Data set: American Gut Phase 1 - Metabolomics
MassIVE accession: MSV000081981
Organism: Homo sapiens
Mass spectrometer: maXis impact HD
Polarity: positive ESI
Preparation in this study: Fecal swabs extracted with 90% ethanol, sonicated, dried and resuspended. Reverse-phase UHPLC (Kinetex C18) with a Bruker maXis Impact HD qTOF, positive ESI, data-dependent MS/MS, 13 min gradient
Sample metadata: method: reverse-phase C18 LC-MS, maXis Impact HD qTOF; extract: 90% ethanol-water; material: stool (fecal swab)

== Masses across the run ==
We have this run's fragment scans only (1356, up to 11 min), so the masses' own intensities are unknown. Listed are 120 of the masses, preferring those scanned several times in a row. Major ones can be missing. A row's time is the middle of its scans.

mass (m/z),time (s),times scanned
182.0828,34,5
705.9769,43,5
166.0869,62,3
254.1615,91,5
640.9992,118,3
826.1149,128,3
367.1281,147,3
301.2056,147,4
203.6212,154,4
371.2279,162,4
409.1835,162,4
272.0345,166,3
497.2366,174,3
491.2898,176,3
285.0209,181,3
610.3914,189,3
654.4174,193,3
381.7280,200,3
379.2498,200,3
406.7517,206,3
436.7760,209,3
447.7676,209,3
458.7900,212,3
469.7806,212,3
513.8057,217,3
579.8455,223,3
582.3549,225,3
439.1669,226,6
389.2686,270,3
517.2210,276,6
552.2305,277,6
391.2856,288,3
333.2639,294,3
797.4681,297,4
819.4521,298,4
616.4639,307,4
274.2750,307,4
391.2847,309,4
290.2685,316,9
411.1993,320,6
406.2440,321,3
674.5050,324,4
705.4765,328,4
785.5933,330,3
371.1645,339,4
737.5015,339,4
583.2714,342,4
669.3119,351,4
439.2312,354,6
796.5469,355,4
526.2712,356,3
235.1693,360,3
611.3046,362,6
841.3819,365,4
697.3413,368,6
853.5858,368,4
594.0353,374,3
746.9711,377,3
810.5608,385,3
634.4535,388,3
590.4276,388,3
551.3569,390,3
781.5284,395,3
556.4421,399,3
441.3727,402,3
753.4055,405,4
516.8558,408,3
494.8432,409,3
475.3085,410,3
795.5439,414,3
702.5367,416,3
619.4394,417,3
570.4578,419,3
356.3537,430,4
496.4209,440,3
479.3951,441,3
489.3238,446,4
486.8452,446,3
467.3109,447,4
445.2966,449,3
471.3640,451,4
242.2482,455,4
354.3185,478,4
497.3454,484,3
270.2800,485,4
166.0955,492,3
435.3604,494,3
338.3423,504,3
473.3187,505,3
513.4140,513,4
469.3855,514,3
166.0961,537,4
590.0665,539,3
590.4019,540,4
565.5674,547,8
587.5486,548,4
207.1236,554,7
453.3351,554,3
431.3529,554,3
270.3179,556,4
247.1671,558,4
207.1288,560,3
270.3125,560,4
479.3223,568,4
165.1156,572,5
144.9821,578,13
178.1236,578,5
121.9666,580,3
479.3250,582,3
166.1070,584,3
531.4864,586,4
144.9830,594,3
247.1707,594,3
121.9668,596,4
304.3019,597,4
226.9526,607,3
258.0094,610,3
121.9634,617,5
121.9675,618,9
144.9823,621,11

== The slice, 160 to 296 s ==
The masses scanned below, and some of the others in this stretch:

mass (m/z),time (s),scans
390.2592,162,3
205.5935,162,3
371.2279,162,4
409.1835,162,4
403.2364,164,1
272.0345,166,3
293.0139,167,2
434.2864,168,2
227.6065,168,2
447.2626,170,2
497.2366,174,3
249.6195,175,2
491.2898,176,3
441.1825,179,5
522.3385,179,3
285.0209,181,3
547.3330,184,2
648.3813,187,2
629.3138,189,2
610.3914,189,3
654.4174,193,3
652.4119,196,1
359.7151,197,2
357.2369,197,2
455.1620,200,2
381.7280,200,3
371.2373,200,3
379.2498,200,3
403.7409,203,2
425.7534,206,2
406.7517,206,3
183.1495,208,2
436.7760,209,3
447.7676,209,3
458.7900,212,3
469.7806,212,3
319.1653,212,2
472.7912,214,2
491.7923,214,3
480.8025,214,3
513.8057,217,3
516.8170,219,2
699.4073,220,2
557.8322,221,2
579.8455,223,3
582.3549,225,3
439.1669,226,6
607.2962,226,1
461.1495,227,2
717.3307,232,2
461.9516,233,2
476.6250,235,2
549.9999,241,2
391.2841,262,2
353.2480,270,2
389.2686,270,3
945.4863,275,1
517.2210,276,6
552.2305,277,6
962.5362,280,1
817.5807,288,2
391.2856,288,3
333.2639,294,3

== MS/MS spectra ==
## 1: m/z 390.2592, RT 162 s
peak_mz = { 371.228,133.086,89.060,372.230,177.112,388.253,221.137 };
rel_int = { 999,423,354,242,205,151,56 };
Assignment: Small ions: 89.060 C4H9O2+. Possible markers: 89.060 (polyethylene glycol unit). No confident formula. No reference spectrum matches.

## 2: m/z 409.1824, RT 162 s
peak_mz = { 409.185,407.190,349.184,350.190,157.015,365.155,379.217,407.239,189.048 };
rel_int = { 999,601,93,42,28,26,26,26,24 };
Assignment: Best ion formula, uncertain: C16H34KO9+. This ion alone may not settle the call.

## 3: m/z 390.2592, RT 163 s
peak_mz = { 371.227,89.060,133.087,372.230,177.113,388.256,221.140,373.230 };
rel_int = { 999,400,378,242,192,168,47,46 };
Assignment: Small ions: 89.060 C4H9O2+. Possible markers: 89.060 (polyethylene glycol unit). No confident formula. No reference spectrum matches.

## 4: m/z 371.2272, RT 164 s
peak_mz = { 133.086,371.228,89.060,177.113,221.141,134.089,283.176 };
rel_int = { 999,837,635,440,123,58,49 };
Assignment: [M+H]+ of C16H34O9, probably Octaethylene glycol, OCCOCCOCCOCCOCCOCCOCCOCCO. Confidence 0.89.
Assigned peaks: 89.060 C4H9O2+ | 177.113 C8H17O4+ (C8H18O5 lost) | 283.176 C12H27O7+ (C4H8O2 lost) | 371.228 C16H35O9+ (precursor)
Ranked candidates for C16H34O9 [M+H]+: Octaethylene glycol, OCCOCCOCCOCCOCCOCCOCCOCCO: 0.89 | other: 0.11

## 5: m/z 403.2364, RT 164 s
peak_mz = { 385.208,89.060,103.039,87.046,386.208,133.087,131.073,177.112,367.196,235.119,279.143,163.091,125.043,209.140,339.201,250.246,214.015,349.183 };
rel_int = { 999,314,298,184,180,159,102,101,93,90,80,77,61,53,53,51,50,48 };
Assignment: Reads as magnesium adduct ion (MgC14H36N4O6Na+). Confidence 0.73.

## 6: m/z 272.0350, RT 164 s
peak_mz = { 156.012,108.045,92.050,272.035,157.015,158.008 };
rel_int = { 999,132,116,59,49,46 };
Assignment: Best ion formula, uncertain: C9H11N4O2S2+. What was isolated is the M+1 isotope of that ion.

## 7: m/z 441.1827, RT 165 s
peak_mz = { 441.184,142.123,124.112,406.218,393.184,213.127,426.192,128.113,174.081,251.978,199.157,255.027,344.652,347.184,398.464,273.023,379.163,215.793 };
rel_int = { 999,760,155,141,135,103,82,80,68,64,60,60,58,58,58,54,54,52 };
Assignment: Small ions: 142.123 C8H16NO+, 124.112 C8H14N+. No confident formula. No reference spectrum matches.

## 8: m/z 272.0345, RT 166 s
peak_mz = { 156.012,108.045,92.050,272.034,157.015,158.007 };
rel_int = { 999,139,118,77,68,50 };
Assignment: Tentatively sulfamethizole, Cc1nnc(NS(=O)(=O)c2ccc(N)cc2)s1 (C9H10N4O2S2, [M+H]+). What was isolated is the M+1 isotope of that ion. Confidence 0.68.

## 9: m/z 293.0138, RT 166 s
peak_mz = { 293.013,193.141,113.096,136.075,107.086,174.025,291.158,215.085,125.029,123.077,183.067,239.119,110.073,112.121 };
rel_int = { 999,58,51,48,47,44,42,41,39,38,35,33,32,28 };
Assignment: Best ion formula, uncertain: C9H10N4NaO2S2+. This ion alone may not settle the call.

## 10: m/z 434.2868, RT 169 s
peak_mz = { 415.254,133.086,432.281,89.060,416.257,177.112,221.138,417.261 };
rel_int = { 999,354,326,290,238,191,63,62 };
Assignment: Small ions: 89.060 C4H9O2+. Possible markers: 89.060 (polyethylene glycol unit). No confident formula. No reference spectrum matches.

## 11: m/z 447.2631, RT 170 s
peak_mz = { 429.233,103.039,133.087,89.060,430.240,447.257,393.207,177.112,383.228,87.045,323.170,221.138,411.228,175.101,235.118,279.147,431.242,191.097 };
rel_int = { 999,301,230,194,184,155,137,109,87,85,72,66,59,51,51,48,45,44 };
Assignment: Small ions: 103.039 C4H7O3+, 89.060 C4H9O2+, 87.045 C4H7O2+. Possible markers: 89.060 (polyethylene glycol unit). No confident formula. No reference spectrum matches.

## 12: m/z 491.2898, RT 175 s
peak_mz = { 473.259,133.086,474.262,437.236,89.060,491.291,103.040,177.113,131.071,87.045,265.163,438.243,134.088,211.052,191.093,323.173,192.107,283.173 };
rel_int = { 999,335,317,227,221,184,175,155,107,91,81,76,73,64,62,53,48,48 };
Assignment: Best ion formula, uncertain: C28H44O5P+. This spectrum alone may not be enough to confirm it.

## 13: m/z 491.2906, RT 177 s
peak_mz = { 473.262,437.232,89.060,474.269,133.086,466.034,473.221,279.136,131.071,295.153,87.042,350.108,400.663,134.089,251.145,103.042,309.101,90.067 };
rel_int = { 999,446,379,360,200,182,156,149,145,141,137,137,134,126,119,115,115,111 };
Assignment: Small ions: 131.071 C6H11O3+, 89.060 C4H9O2+. Possible markers: 89.060 (polyethylene glycol unit). No confident formula. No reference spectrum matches.

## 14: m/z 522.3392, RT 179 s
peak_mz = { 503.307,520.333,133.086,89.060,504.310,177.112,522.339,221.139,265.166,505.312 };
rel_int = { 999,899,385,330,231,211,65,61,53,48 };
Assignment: Small ions: 89.060 C4H9O2+. Possible markers: 89.060 (polyethylene glycol unit). No confident formula. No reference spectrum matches.

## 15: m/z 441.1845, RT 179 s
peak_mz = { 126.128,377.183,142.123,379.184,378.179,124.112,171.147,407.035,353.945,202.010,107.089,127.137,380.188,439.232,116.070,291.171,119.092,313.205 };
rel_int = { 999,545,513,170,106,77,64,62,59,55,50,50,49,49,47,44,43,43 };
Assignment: Small ions: 126.128 C8H16N+, 124.112 C8H14N+. No confident formula. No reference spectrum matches.

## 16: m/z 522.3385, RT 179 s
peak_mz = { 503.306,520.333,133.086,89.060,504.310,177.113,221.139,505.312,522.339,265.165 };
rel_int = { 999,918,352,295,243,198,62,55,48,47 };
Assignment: Small ions: 89.060 C4H9O2+. Possible markers: 89.060 (polyethylene glycol unit). No confident formula. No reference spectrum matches.

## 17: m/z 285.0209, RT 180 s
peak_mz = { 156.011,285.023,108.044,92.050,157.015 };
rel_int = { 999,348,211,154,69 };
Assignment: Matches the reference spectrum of Sulfachloropyridazine. Formula C10H9ClN4O2S, ion [M+H]+, structure Nc1ccc(S(=O)(=O)Nc2ccc(Cl)nn2)cc1. Ambiguous: Sulfaclozine (Nc1ccc(S(=O)(=O)Nc2cncc(Cl)n2)cc1) fits too.
Assigned peaks: 108.044 C6H6NO+ (C4H4ClN3OS lost) | 156.011 C6H6NO2S+ (C4H4ClN3 lost) | 285.023 C10H10ClN4O2S+ (precursor)

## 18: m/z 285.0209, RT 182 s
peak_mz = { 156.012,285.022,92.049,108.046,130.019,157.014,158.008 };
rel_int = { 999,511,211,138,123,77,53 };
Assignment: Sulfaclozine, C10H9ClN4O2S, [M+H]+, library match (level 2). SMILES Nc1ccc(S(=O)(=O)Nc2cncc(Cl)n2)cc1 Ambiguous: Sulfachloropyridazine (Nc1ccc(S(=O)(=O)Nc2ccc(Cl)nn2)cc1) fits too.
Assigned peaks: 92.049 C6H6N+ (C4H4ClN3O2S lost) | 285.022 C10H10ClN4O2S+ (precursor)

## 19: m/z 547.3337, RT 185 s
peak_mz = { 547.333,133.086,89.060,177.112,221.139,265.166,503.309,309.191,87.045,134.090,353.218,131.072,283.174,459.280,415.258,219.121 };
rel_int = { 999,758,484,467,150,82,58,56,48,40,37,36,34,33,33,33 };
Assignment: Composition C24H51O13+; not identified further. Confidence 0.99.
Assigned peaks: 89.060 C4H9O2+ | 177.112 C8H17O4+ | 219.121 C10H19O5+ | 221.139 C10H21O5+ | 265.166 C12H25O6+ | 283.174 C12H27O7+ | 309.191 C14H29O7+ | 353.218 C16H33O8+ (C8H18O5 lost) | 459.280 C20H43O11+ (C4H8O2 lost) | 547.333 C24H51O13+ (precursor)

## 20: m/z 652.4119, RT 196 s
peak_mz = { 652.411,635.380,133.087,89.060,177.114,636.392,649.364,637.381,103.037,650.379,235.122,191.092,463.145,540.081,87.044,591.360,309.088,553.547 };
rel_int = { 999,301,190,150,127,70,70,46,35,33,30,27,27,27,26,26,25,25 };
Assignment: Composition C28H62NO15+; not identified further. Confidence 0.90.
Assigned peaks: 87.044 C4H7O2+ | 89.060 C4H9O2+ | 177.114 C11H15NO+• | 191.092 C8H15O5+ | 591.360 C26H55O14+ (C2H7NO lost) | 635.380 C28H59O15+ (NH3 lost) | 652.411 C28H62NO15+ (precursor)

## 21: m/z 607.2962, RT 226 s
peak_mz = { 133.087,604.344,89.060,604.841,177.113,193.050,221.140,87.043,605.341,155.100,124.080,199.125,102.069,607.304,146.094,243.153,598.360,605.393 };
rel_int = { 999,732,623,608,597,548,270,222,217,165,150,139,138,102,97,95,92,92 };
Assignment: Small ions: 89.060 C4H9O2+, 87.043 C4H7O2+. Possible markers: 89.060 (polyethylene glycol unit). No confident formula. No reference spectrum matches.

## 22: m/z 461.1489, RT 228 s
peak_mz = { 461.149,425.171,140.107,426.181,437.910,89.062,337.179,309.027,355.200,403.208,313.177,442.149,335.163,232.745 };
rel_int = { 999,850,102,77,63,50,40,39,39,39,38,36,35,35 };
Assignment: Ion C18H31ClN2NaO6S+, likely [M+Na]+ of C18H31ClN2O6S; structure open. Confidence 0.72. Class: Carboxylic acids and derivatives. This scan alone may not settle the call.
Assigned peaks: 140.107 C8H14NO+ | 309.027 C8H15ClN2NaO5S+ (C10H16O lost) | 425.171 C18H30N2NaO6S+ (HCl lost) | 461.149 C18H31ClN2NaO6S+ (precursor)

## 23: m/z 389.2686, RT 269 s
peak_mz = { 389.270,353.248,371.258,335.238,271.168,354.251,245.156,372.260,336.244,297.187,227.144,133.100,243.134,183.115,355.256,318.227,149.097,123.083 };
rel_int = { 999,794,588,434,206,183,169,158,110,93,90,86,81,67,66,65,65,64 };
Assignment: Composition C24H37O4+; not identified further. Confidence 1.00. Class: Steroids and steroid derivatives.
Assigned peaks: 149.097 C10H13O+ | 227.144 C16H19O+ (C8H18O3 lost) | 271.168 C18H23O2+ (C6H14O2 lost) | 335.238 C24H31O+ (3 H2O lost) | 336.244 C24H32O+• | 353.248 C24H33O2+ (2 H2O lost) | 371.258 C24H35O3+ (H2O lost) | 389.270 C24H37O4+ (precursor)

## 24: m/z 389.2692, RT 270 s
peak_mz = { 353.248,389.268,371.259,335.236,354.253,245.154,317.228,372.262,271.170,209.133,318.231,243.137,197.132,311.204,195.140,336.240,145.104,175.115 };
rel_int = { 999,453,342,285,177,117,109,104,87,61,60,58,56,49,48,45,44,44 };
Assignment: Composition C24H37O4+; not identified further. Confidence 1.00.
Assigned peaks: 197.132 C15H17+ (C9H20O4 lost) | 209.133 C16H17+ | 243.137 C16H19O2+ (C8H18O2 lost) | 245.154 C16H21O2+ (C8H16O2 lost) | 271.170 C18H23O2+ (C6H14O2 lost) | 335.236 C24H31O+ (3 H2O lost) | 353.248 C24H33O2+ (2 H2O lost) | 371.259 C24H35O3+ (H2O lost) | 389.268 C24H37O4+ (precursor)

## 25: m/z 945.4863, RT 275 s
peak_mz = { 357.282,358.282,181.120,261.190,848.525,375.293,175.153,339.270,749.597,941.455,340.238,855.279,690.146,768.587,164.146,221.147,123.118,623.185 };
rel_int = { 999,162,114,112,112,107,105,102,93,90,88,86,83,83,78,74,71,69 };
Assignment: Best ion formula, uncertain: C48H74NaO17+. This ion alone may not settle the call.

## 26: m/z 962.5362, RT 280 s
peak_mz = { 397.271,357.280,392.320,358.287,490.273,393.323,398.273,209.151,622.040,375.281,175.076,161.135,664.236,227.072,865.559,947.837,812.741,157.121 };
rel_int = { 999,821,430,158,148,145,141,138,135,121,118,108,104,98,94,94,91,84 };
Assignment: Best ion formula, uncertain: C48H84NO14S2+. This ion alone may not settle the call. Confidence 0.72.
Assigned peaks: 157.121 C9H17O2+ | 161.135 C9H21S+ | 175.076 C11H11O2+ | 357.280 C21H41O2S+ | 392.320 C21H46NO3S+ | 397.271 C26H37O3+ | 490.273 C34H36NO2+

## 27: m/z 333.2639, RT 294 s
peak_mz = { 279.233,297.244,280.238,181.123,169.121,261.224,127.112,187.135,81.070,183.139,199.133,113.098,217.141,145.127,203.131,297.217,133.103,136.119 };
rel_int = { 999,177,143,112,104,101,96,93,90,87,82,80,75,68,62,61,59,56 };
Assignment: Ion C18H37O5+, likely [M+H]+ of C18H36O5; structure open. Confidence 0.94.
Assigned peaks: 81.070 C6H9+ | 127.112 C8H15O+ | 169.121 C10H17O2+ | 181.123 C11H17O2+ | 279.233 C18H31O2+ (3 H2O lost)

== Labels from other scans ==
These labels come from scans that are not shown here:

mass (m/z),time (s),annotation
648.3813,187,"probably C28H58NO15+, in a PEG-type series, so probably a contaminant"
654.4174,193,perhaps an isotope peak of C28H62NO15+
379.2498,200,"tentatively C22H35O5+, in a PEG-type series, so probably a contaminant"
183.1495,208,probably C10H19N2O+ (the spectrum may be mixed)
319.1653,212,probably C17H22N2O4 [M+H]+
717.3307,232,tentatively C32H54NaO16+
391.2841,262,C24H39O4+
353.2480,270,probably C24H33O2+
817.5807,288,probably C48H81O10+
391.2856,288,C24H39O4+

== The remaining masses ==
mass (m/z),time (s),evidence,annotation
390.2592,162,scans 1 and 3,no label
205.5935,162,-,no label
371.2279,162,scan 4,"likely Octaethylene glycol, C16H34O9 [M+H]+, usually a lab contaminant"
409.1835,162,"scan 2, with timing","probably [M+K]+ of the molecule that gives 371.2279 (likely Octaethylene glycol), usually a lab contaminant"
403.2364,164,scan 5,probably a magnesium adduct ion
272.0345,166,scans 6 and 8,perhaps an isotope peak of C9H11N4O2S2+
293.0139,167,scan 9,tentatively C9H10N4NaO2S2+
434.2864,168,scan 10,no label
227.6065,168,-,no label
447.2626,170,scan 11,no label
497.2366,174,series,"likely an ethoxylated polymer, one of a series 44.026 Da apart in neutral mass"
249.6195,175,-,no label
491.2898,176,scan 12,tentatively C28H44O5P+
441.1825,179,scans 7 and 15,no label
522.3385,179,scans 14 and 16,no label
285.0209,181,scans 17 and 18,"putatively Sulfachloropyridazine or an isomer, C10H9ClN4O2S [M+H]+, often an added standard"
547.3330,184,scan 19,C24H51O13+
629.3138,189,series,"likely an ethoxylated polymer, one of a series 44.026 Da apart in neutral mass"
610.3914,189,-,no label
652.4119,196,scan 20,C28H62NO15+
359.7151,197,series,"likely an ethoxylated polymer, one of a series 44.026 Da apart in neutral mass"
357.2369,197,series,"likely an ethoxylated polymer, one of a series 44.026 Da apart in neutral mass"
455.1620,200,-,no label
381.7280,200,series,"likely an ethoxylated polymer, one of a series 44.026 Da apart in neutral mass"
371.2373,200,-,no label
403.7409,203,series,"likely an ethoxylated polymer, one of a series 44.026 Da apart in neutral mass"
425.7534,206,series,"likely an ethoxylated polymer, one of a series 44.026 Da apart in neutral mass"
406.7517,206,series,"likely an ethoxylated polymer, one of a series 44.026 Da apart in neutral mass"
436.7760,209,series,"likely an ethoxylated polymer, one of a series 44.026 Da apart in neutral mass"
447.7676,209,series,"likely an ethoxylated polymer, one of a series 44.026 Da apart in neutral mass"
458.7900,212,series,"likely an ethoxylated polymer, one of a series 44.026 Da apart in neutral mass"
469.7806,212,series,"likely an ethoxylated polymer, one of a series 44.026 Da apart in neutral mass"
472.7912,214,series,"likely an ethoxylated polymer, one of a series 44.026 Da apart in neutral mass"
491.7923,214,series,"likely an ethoxylated polymer, one of a series 44.026 Da apart in neutral mass"
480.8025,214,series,"likely an ethoxylated polymer, one of a series 44.026 Da apart in neutral mass"
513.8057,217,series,"likely an ethoxylated polymer, one of a series 44.026 Da apart in neutral mass"
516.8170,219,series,"likely an ethoxylated polymer, one of a series 44.026 Da apart in neutral mass"
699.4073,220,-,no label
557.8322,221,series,"likely an ethoxylated polymer, one of a series 44.026 Da apart in neutral mass"
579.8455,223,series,"likely an ethoxylated polymer, one of a series 44.026 Da apart in neutral mass"
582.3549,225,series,"likely an ethoxylated polymer, one of a series 44.026 Da apart in neutral mass"
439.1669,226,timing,probably [M+H]+ of the molecule that gives 461.1495 (C18H31ClN2O6S)
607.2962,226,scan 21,no label
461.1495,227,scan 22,probably C18H31ClN2O6S [M+Na]+
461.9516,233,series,"likely an ethoxylated polymer, one of a series 44.026 Da apart in neutral mass"
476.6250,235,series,"likely an ethoxylated polymer, one of a series 44.026 Da apart in neutral mass"
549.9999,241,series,"likely an ethoxylated polymer, one of a series 44.026 Da apart in neutral mass"
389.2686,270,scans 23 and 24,C24H37O4+
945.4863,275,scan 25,tentatively C48H74NaO17+
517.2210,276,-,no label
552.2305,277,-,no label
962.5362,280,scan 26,tentatively C48H84NO14S2+
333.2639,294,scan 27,probably C18H36O5 [M+H]+

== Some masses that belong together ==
- At 162 s, 2 masses probably come from one molecule, likely Octaethylene glycol (C16H34O9), usually a lab contaminant: 371.2279 [M+H]+ and 409.1835 [M+K]+.
- At 227 s, 2 masses probably come from one molecule, C18H31ClN2O6S: 461.1495 [M+Na]+ and 439.1669 [M+H]+.